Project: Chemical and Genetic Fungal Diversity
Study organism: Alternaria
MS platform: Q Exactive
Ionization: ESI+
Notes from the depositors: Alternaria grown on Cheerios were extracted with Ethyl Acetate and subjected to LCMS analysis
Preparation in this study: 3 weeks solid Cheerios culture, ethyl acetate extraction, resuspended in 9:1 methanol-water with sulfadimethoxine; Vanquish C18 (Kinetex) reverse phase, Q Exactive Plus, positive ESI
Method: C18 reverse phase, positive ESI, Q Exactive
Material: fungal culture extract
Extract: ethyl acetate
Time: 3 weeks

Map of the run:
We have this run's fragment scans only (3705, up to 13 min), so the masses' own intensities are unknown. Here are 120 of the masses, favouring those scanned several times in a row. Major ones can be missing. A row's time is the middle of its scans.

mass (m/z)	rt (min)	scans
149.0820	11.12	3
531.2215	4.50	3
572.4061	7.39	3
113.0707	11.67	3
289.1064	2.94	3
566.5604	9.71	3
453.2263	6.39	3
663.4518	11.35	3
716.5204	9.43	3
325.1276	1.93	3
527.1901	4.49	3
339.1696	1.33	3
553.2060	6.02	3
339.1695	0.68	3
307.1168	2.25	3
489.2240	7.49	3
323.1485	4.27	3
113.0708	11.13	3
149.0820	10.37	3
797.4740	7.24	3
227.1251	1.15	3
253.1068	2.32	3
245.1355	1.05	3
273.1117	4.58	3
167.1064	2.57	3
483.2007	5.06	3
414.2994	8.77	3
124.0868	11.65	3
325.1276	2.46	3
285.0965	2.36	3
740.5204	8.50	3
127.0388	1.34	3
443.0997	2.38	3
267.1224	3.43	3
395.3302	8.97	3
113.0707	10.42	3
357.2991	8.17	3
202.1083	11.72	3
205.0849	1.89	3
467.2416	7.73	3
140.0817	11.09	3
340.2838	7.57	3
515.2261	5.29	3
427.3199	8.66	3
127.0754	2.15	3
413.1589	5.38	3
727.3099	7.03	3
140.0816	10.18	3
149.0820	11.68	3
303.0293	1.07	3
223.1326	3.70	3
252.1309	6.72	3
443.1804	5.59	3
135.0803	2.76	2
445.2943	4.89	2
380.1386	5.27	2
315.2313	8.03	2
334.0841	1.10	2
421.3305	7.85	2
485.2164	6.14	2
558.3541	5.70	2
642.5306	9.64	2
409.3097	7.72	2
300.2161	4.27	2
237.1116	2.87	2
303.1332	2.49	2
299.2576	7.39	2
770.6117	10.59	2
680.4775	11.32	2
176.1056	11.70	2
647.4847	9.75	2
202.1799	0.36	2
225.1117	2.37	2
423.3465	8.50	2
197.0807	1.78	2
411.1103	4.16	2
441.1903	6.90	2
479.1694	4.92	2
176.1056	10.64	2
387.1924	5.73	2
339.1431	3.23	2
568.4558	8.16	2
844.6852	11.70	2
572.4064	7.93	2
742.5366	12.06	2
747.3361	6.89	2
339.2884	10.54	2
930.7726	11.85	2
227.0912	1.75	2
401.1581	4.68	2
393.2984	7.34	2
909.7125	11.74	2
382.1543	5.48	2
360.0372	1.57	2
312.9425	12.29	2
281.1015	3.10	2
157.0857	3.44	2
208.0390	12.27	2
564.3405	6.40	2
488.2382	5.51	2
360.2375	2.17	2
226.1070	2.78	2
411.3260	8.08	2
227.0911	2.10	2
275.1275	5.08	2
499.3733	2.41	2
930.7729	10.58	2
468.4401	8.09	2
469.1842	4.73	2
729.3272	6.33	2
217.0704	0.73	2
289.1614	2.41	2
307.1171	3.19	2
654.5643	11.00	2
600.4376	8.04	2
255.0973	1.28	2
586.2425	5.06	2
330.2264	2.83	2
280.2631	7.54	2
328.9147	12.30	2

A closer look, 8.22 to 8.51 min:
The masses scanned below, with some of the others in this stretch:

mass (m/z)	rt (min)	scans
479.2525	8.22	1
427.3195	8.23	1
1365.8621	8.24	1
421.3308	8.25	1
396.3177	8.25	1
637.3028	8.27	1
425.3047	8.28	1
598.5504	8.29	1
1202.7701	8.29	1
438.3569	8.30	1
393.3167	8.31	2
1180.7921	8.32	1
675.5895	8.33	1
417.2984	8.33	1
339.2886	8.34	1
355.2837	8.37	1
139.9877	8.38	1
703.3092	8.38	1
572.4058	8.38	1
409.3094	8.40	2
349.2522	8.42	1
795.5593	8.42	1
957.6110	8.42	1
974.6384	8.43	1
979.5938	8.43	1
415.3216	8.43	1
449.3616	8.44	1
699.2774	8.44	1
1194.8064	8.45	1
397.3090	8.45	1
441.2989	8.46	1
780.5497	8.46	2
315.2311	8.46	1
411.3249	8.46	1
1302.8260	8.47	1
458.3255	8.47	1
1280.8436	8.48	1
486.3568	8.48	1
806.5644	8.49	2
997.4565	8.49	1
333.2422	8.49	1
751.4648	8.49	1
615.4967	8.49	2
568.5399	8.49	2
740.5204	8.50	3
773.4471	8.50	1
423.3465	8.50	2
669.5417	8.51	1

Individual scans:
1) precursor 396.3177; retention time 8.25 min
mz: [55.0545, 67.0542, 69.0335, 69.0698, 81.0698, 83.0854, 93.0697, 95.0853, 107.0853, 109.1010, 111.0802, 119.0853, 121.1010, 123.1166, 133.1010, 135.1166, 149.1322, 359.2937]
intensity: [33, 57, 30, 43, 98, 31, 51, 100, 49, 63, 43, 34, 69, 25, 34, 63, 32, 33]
Fragments with one fitting formula: 149.1322 C11H17+, 135.1166 C10H15+, 133.1010 C10H13+, 123.1166 C9H15+, 121.1010 C9H13+, 119.0853 C9H11+, 111.0802 C7H11O+, 109.1010 C8H13+, 107.0853 C8H11+, 95.0853 C7H11+, 93.0697 C7H9+, 83.0854 C6H11+, 81.0698 C6H9+, 69.0698 C5H9+, 69.0335 C4H5O+, 67.0542 C5H7+, 55.0545 C4H7+.

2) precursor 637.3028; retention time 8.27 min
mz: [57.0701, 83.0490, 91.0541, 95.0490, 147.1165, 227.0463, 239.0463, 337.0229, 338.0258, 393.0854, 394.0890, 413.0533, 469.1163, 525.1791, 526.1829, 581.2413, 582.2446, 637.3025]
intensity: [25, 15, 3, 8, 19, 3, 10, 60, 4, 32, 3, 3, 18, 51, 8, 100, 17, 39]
Ion formula probably C33H51O8P2+.
Structure candidates for C33H50O8P2 [M+H]+, most likely first:
CC(C)(C)c1ccc(OP2(=O)OCC3(CO2)COP(=O)(Oc2ccc(C(C)(C)C)cc2C(C)(C)C)OC3)c(C(C)(C)C)c1 (47%)
other (53%)
Annotated peaks:
57.0701 = C4H9+
83.0490 = C5H7O+
95.0490 = C6H7O+
147.1165 = C11H15+
239.0463 = C11H12O4P+
337.0229 = C11H15O8P2+
393.0854 = C15H23O8P2+
469.1163 = C21H27O8P2+
525.1791 = C25H35O8P2+
581.2413 = C29H43O8P2+
637.3025 = C33H51O8P2+ precursor

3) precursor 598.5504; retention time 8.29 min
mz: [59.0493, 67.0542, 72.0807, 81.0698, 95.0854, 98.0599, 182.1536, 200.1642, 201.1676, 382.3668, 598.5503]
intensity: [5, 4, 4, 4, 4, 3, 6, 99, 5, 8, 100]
Ion formula probably C35H72N3O4+.
Annotated peaks:
59.0493 = C3H7O+
81.0698 = C6H9+
182.1536 = C11H20NO+
200.1642 = C11H22NO2+
382.3668 = C24H48NO2+
598.5503 = C35H72N3O4+ precursor

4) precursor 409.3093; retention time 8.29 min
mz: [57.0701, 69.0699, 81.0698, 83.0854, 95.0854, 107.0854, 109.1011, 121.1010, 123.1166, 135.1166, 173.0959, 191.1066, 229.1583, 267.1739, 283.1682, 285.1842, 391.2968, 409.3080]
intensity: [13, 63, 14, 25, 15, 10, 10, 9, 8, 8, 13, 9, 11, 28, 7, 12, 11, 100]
The ion is C28H41O2+. A better scan would help confirm this.
Annotated peaks:
57.0701 = C4H9+
69.0699 = C5H9+
81.0698 = C6H9+
83.0854 = C6H11+
95.0854 = C7H11+
107.0854 = C8H11+
109.1011 = C8H13+
121.1010 = C9H13+
123.1166 = C9H15+
135.1166 = C10H15+
173.0959 = C12H13O+
191.1066 = C12H15O2+
229.1583 = C16H21O+
267.1739 = C19H23O+
283.1682 = C19H23O2+
285.1842 = C19H25O2+
409.3080 = C28H41O2+ precursor

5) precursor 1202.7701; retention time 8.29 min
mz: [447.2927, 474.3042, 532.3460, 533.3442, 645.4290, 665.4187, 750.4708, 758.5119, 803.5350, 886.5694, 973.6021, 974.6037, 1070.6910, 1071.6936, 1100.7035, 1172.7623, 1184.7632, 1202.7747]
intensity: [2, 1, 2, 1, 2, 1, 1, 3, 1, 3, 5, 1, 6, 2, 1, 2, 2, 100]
Precursor loses CH2O to 1172.7623.

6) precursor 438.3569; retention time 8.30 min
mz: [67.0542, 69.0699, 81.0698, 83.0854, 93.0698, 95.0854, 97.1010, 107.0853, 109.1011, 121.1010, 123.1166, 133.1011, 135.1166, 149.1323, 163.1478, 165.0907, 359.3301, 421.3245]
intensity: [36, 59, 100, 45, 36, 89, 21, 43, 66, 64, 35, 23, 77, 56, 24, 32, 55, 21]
C26H48NO4+; most likely C26H44O4 as [M+NH4]+. No structure assigned.
Annotated peaks:
67.0542 = C5H7+
69.0699 = C5H9+
81.0698 = C6H9+
83.0854 = C6H11+
93.0698 = C7H9+
95.0854 = C7H11+
97.1010 = C7H13+
107.0853 = C8H11+
109.1011 = C8H13+
121.1010 = C9H13+
123.1166 = C9H15+
133.1011 = C10H13+
135.1166 = C10H15+
149.1323 = C11H17+
163.1478 = C12H19+
165.0907 = C10H13O2+
359.3301 = C25H43O+

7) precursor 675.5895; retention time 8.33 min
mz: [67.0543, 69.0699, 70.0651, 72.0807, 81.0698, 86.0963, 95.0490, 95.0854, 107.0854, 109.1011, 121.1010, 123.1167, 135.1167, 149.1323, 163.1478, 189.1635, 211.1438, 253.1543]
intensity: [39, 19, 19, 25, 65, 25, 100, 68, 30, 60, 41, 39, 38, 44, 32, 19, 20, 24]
Fragments with one fitting formula: 163.1478 C12H19+, 149.1323 C11H17+, 135.1167 C10H15+, 123.1167 C9H15+, 121.1010 C9H13+, 109.1011 C8H13+, 107.0854 C8H11+, 95.0854 C7H11+, 95.0490 C6H7O+, 86.0963 C5H12N+, 81.0698 C6H9+, 72.0807 C4H10N+, 70.0651 C4H8N+, 69.0699 C5H9+, 67.0543 C5H7+. Possible markers: 86.0963 (leucine or isoleucine immonium), 70.0651 (proline immonium).

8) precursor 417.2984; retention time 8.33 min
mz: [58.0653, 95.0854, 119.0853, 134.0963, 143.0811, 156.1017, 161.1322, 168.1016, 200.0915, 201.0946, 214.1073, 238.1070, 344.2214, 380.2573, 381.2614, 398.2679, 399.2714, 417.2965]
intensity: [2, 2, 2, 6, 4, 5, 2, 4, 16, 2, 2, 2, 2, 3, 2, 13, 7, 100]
Fragments with one fitting formula: 161.1322 C12H17+, 156.1017 C8H14NO2+, 143.0811 C6H11N2O2+, 134.0963 C9H12N+, 119.0853 C9H11+, 95.0854 C7H11+, 58.0653 C3H8N+.

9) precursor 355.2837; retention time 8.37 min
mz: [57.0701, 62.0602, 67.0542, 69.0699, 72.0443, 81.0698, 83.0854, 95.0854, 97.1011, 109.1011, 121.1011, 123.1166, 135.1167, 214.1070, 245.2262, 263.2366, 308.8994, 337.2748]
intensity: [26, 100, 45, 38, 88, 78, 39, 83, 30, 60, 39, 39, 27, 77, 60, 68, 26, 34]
The ion is C21H39O4+.
Annotated peaks:
57.0701 = C4H9+
67.0542 = C5H7+
69.0699 = C5H9+
81.0698 = C6H9+
83.0854 = C6H11+
95.0854 = C7H11+
97.1011 = C7H13+
109.1011 = C8H13+
121.1011 = C9H13+
123.1166 = C9H15+
135.1167 = C10H15+
245.2262 = C18H29+
263.2366 = C18H31O+

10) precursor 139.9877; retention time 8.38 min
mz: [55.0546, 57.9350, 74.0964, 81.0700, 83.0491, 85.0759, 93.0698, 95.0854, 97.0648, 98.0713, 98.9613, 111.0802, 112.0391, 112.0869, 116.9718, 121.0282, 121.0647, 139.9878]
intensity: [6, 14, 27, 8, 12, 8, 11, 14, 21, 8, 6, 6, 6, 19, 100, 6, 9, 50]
No annotation.

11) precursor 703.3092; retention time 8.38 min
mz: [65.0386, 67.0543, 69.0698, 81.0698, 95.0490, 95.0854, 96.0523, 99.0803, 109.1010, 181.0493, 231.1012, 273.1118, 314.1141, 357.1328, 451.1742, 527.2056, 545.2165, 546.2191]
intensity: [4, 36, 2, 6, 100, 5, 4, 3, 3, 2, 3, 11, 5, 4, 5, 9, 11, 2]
Formula candidates: C40H47O11+, score 0.80. The first would be C40H46O11 as [M+H]+. Under C40H47O11+: assigned product ions: 545.2165 C32H33O8+, 527.2056 C32H31O7+, 451.1742 C26H27O7+, 273.1118 C16H17O4+, 95.0854 C7H11+, 95.0490 C6H7O+, 81.0698 C6H9+, 67.0543 C5H7+.

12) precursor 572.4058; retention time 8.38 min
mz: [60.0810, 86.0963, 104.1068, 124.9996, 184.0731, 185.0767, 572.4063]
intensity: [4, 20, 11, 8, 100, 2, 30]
A weak lead: LPC 23:2 or its isomer PC O-23:2, C31H60NO7P, [M+H-H2O]+.
Annotated peaks:
60.0810 = C3H10N+
86.0963 = C5H12N+
104.1068 = C5H14NO+
124.9996 = C2H6O4P+
184.0731 = C5H15NO4P+
572.4063 = C31H59NO6P+ precursor

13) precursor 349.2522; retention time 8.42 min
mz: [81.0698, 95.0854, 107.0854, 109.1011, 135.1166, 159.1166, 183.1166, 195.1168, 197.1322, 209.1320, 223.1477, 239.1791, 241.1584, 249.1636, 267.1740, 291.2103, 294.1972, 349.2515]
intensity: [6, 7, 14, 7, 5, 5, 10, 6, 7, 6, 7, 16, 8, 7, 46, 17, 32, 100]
Ion formula probably C25H33O+.
Annotated peaks:
81.0698 = C6H9+
95.0854 = C7H11+
107.0854 = C8H11+
109.1011 = C8H13+
135.1166 = C10H15+
159.1166 = C12H15+
183.1166 = C14H15+
195.1168 = C15H15+
197.1322 = C15H17+
209.1320 = C16H17+
223.1477 = C17H19+
239.1791 = C18H23+
241.1584 = C17H21O+
249.1636 = C19H21+
267.1740 = C19H23O+
291.2103 = C22H27+
294.1972 = C21H26O+•
349.2515 = C25H33O+ precursor

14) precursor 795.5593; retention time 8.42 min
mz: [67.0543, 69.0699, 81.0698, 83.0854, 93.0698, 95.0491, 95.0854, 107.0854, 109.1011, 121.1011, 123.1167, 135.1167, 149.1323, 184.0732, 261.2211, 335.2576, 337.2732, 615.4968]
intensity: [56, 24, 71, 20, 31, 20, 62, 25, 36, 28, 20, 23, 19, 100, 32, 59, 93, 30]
Precursor loses C6H12O6 to 615.4968. Fragments with one fitting formula: 149.1323 C11H17+, 135.1167 C10H15+, 123.1167 C9H15+, 121.1011 C9H13+, 109.1011 C8H13+, 107.0854 C8H11+, 95.0854 C7H11+, 95.0491 C6H7O+, 93.0698 C7H9+, 83.0854 C6H11+, 81.0698 C6H9+, 69.0699 C5H9+, 67.0543 C5H7+.

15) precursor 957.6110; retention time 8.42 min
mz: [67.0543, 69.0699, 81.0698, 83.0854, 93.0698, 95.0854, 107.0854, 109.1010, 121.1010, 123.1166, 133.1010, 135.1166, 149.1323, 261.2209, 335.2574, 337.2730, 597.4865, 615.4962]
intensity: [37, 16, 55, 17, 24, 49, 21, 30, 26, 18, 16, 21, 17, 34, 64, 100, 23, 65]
Fragments with one fitting formula: 149.1323 C11H17+, 135.1166 C10H15+, 133.1010 C10H13+, 123.1166 C9H15+, 121.1010 C9H13+, 109.1010 C8H13+, 107.0854 C8H11+, 95.0854 C7H11+, 93.0698 C7H9+, 83.0854 C6H11+, 81.0698 C6H9+, 69.0699 C5H9+, 67.0543 C5H7+.

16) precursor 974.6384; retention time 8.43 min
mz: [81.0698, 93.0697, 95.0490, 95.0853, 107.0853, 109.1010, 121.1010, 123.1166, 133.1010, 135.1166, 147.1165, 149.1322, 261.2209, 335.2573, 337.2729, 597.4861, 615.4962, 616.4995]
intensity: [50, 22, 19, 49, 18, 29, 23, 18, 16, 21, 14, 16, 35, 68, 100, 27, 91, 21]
Fragments with one fitting formula: 149.1322 C11H17+, 147.1165 C11H15+, 135.1166 C10H15+, 133.1010 C10H13+, 123.1166 C9H15+, 121.1010 C9H13+, 109.1010 C8H13+, 107.0853 C8H11+, 95.0853 C7H11+, 95.0490 C6H7O+, 93.0697 C7H9+, 81.0698 C6H9+.

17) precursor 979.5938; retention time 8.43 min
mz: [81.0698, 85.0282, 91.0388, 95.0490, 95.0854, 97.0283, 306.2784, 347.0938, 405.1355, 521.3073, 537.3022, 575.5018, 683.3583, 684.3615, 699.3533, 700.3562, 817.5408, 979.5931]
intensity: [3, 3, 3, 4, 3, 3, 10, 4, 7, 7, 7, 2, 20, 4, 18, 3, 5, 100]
Precursor loses C6H10O5 to 817.5408. Fragments with one fitting formula: 97.0283 C5H5O2+, 95.0854 C7H11+, 95.0490 C6H7O+, 91.0388 C3H7O3+, 85.0282 C4H5O2+, 81.0698 C6H9+.

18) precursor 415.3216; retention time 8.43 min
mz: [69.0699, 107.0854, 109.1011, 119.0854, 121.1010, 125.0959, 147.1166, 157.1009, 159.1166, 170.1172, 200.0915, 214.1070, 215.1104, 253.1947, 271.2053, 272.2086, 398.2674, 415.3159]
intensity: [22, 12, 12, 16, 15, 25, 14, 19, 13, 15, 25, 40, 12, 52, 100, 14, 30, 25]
Tentatively diosgenin, CC1CCC2(OC1)OC1CC3C4CC=C5CC(O)CCC5(C)C4CCC3(C)C1C2C (C27H42O3, [M+H]+).
Structure candidates for C27H42O3 [M+H]+, most likely first:
diosgenin, CC1CCC2(OC1)OC1CC3C4CC=C5CC(O)CCC5(C)C4CCC3(C)C1C2C (53%)
CC1CCC2(OC1)OC1CC3C4CC(O)C5CC=CCC5(C)C4CCC3(C)C1C2C (5%)
Pseudodiosgenin, CC1=C(CCC(C)CO)OC2CC3C4CC=C5CC(O)CCC5(C)C4CCC3(C)C12 (4%)
other (38%)
Annotated peaks:
69.0699 = C5H9+
107.0854 = C8H11+
109.1011 = C8H13+
119.0854 = C9H11+
121.1010 = C9H13+
125.0959 = C8H13O+
147.1166 = C11H15+
157.1009 = C12H13+
159.1166 = C12H15+
253.1947 = C19H25+
271.2053 = C19H27O+
415.3159 = C27H43O3+ precursor

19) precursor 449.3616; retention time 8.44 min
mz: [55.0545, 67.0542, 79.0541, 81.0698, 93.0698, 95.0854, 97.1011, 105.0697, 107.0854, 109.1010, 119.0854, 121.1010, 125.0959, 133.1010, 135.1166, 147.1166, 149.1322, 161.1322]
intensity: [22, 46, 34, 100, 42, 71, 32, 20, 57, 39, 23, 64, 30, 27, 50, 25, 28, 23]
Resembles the [M+H]+ spectrum of Panaxatriol (CC1(C)CCCC(C)(C2CCC3(C)C2C(O)CC2C4(C)CCC(O)C(C)(C)C4C(O)CC23C)O1, m/z 477.3938); the precursor differs by -C2H4. (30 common, 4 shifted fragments) So [M+H]+ of C28H48O4. Treat the relationship as a lead only.
Annotated peaks:
55.0545 = C4H7+
67.0542 = C5H7+
79.0541 = C6H7+
81.0698 = C6H9+
93.0698 = C7H9+
95.0854 = C7H11+
105.0697 = C8H9+
107.0854 = C8H11+
109.1010 = C8H13+
119.0854 = C9H11+
121.1010 = C9H13+
133.1010 = C10H13+
135.1166 = C10H15+
147.1166 = C11H15+
149.1322 = C11H17+
161.1322 = C12H17+

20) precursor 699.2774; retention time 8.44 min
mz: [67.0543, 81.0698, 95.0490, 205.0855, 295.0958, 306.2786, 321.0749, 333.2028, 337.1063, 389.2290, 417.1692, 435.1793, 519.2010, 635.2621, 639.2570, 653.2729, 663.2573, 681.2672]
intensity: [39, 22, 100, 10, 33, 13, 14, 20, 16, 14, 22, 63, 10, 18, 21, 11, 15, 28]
Precursor loses H2O to 681.2672, 2 H2O to 663.2573, C2H4O2 to 639.2570, CH2O2 + H2O to 635.2621. Fragments with one fitting formula: 95.0490 C6H7O+, 81.0698 C6H9+, 67.0543 C5H7+. Formula candidates: C38H44NaO11+, score 0.36.

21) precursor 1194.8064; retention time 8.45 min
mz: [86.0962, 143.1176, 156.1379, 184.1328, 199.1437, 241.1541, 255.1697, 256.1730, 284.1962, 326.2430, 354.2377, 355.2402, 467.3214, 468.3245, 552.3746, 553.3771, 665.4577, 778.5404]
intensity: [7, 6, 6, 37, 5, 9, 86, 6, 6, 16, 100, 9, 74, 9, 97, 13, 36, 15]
Fragments with one fitting formula: 156.1379 C9H18NO+, 143.1176 C7H15N2O+, 86.0962 C5H12N+.

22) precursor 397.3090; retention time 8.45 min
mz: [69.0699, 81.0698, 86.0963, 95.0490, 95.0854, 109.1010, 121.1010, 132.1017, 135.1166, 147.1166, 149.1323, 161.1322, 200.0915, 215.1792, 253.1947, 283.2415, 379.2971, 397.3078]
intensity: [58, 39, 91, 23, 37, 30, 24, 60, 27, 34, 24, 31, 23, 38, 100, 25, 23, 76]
Fragments with one fitting formula: 161.1322 C12H17+, 149.1323 C11H17+, 147.1166 C11H15+, 135.1166 C10H15+, 132.1017 C6H14NO2+, 121.1010 C9H13+, 109.1010 C8H13+, 95.0854 C7H11+, 95.0490 C6H7O+, 86.0963 C5H12N+, 81.0698 C6H9+, 69.0699 C5H9+. Possible markers: 86.0963 (leucine or isoleucine immonium).

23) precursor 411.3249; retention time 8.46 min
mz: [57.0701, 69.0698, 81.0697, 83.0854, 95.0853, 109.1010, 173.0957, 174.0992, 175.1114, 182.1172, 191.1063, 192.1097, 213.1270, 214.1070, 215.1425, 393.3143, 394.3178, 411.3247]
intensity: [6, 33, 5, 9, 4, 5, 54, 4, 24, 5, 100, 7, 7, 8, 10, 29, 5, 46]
The ion is C28H43O2+.
Annotated peaks:
57.0701 = C4H9+
69.0698 = C5H9+
81.0697 = C6H9+
83.0854 = C6H11+
109.1010 = C8H13+
173.0957 = C12H13O+
175.1114 = C12H15O+
191.1063 = C12H15O2+
213.1270 = C15H17O+
215.1425 = C15H19O+
393.3143 = C28H41O+
411.3247 = C28H43O2+ precursor

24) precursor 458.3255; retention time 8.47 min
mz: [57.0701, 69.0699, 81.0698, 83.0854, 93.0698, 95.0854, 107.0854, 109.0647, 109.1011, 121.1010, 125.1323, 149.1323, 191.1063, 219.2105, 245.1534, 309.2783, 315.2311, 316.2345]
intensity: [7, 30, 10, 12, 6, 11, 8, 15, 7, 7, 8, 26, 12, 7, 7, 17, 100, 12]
Tentatively Jiangxienone, CC(C)C(C)C=CC(C)C1CCC2C(=CC(=O)OC3(C)CCC=CC3=O)C(=O)CCC21C (C28H40O4, [M+NH4]+).
Structure candidates for C28H40O4 [M+NH4]+, most likely first:
Jiangxienone, CC(C)C(C)C=CC(C)C1CCC2C(=CC(=O)OC3(C)CCC=CC3=O)C(=O)CCC21C (59%)
other (41%)
Annotated peaks:
57.0701 = C4H9+
69.0699 = C5H9+
81.0698 = C6H9+
83.0854 = C6H11+
93.0698 = C7H9+
95.0854 = C7H11+
107.0854 = C8H11+
109.0647 = C7H9O+
109.1011 = C8H13+
121.1010 = C9H13+
125.1323 = C9H17+
149.1323 = C11H17+
191.1063 = C12H15O2+
219.2105 = C16H27+
245.1534 = C16H21O2+
309.2783 = C20H37O2+
315.2311 = C21H31O2+

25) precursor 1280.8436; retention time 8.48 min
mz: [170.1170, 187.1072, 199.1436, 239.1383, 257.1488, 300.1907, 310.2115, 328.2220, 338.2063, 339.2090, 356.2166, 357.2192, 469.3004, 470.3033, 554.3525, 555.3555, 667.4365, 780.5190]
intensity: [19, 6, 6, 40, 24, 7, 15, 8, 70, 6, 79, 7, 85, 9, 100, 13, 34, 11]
Fragments with one fitting formula: 170.1170 C9H16NO2+.

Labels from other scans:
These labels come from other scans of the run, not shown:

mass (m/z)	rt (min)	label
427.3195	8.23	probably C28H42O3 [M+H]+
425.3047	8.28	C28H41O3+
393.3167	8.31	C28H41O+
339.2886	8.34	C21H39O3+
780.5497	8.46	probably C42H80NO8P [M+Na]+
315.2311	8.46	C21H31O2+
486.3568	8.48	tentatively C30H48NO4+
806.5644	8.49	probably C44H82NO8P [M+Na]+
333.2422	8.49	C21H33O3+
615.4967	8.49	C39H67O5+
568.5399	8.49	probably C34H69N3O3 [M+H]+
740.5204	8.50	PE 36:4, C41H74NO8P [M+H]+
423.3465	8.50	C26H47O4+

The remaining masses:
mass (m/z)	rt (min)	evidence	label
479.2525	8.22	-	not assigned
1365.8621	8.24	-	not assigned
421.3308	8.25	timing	probably [M+H]+ of the molecule that gives 438.3569 (C26H44O4)
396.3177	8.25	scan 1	not assigned
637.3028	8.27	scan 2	tentatively C33H51O8P2+
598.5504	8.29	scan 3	tentatively C35H72N3O4+
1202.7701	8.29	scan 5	not assigned
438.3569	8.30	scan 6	probably C26H44O4 [M+NH4]+
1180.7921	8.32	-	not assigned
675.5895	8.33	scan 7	not assigned
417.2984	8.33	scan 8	not assigned
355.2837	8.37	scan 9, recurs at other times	C21H39O4+ (perhaps background, or a peak's tail)
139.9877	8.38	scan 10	not assigned
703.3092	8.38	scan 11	not assigned
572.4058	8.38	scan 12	tentatively LPC 23:2 or its isomer PC O-23:2, C31H60NO7P [M+H-H2O]+
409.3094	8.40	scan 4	probably C28H41O2+
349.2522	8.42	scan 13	tentatively C25H33O+
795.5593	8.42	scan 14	not assigned
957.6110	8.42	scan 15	not assigned
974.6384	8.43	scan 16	not assigned
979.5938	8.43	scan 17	not assigned
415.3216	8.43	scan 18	tentatively diosgenin, C27H42O3 [M+H]+
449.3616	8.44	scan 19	probably C28H48O4 [M+H]+
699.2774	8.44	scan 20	not assigned
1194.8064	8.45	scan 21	not assigned
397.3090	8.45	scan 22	not assigned
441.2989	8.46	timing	probably [M+H]+ of the molecule that gives 458.3255 (tentatively Jiangxienone)
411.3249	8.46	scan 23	C28H43O2+
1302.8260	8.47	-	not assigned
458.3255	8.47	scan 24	tentatively Jiangxienone, C28H40O4 [M+NH4]+
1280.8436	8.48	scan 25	not assigned
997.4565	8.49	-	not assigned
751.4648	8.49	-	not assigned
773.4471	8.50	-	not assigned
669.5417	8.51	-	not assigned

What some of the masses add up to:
- At 8.30 min, 2 masses probably come from one molecule, C26H44O4: 438.3569 [M+NH4]+ and 421.3308 [M+H]+.
- At 8.47 min, 2 masses probably come from one molecule, tentatively Jiangxienone (C28H40O4): 458.3255 [M+NH4]+ and 441.2989 [M+H]+.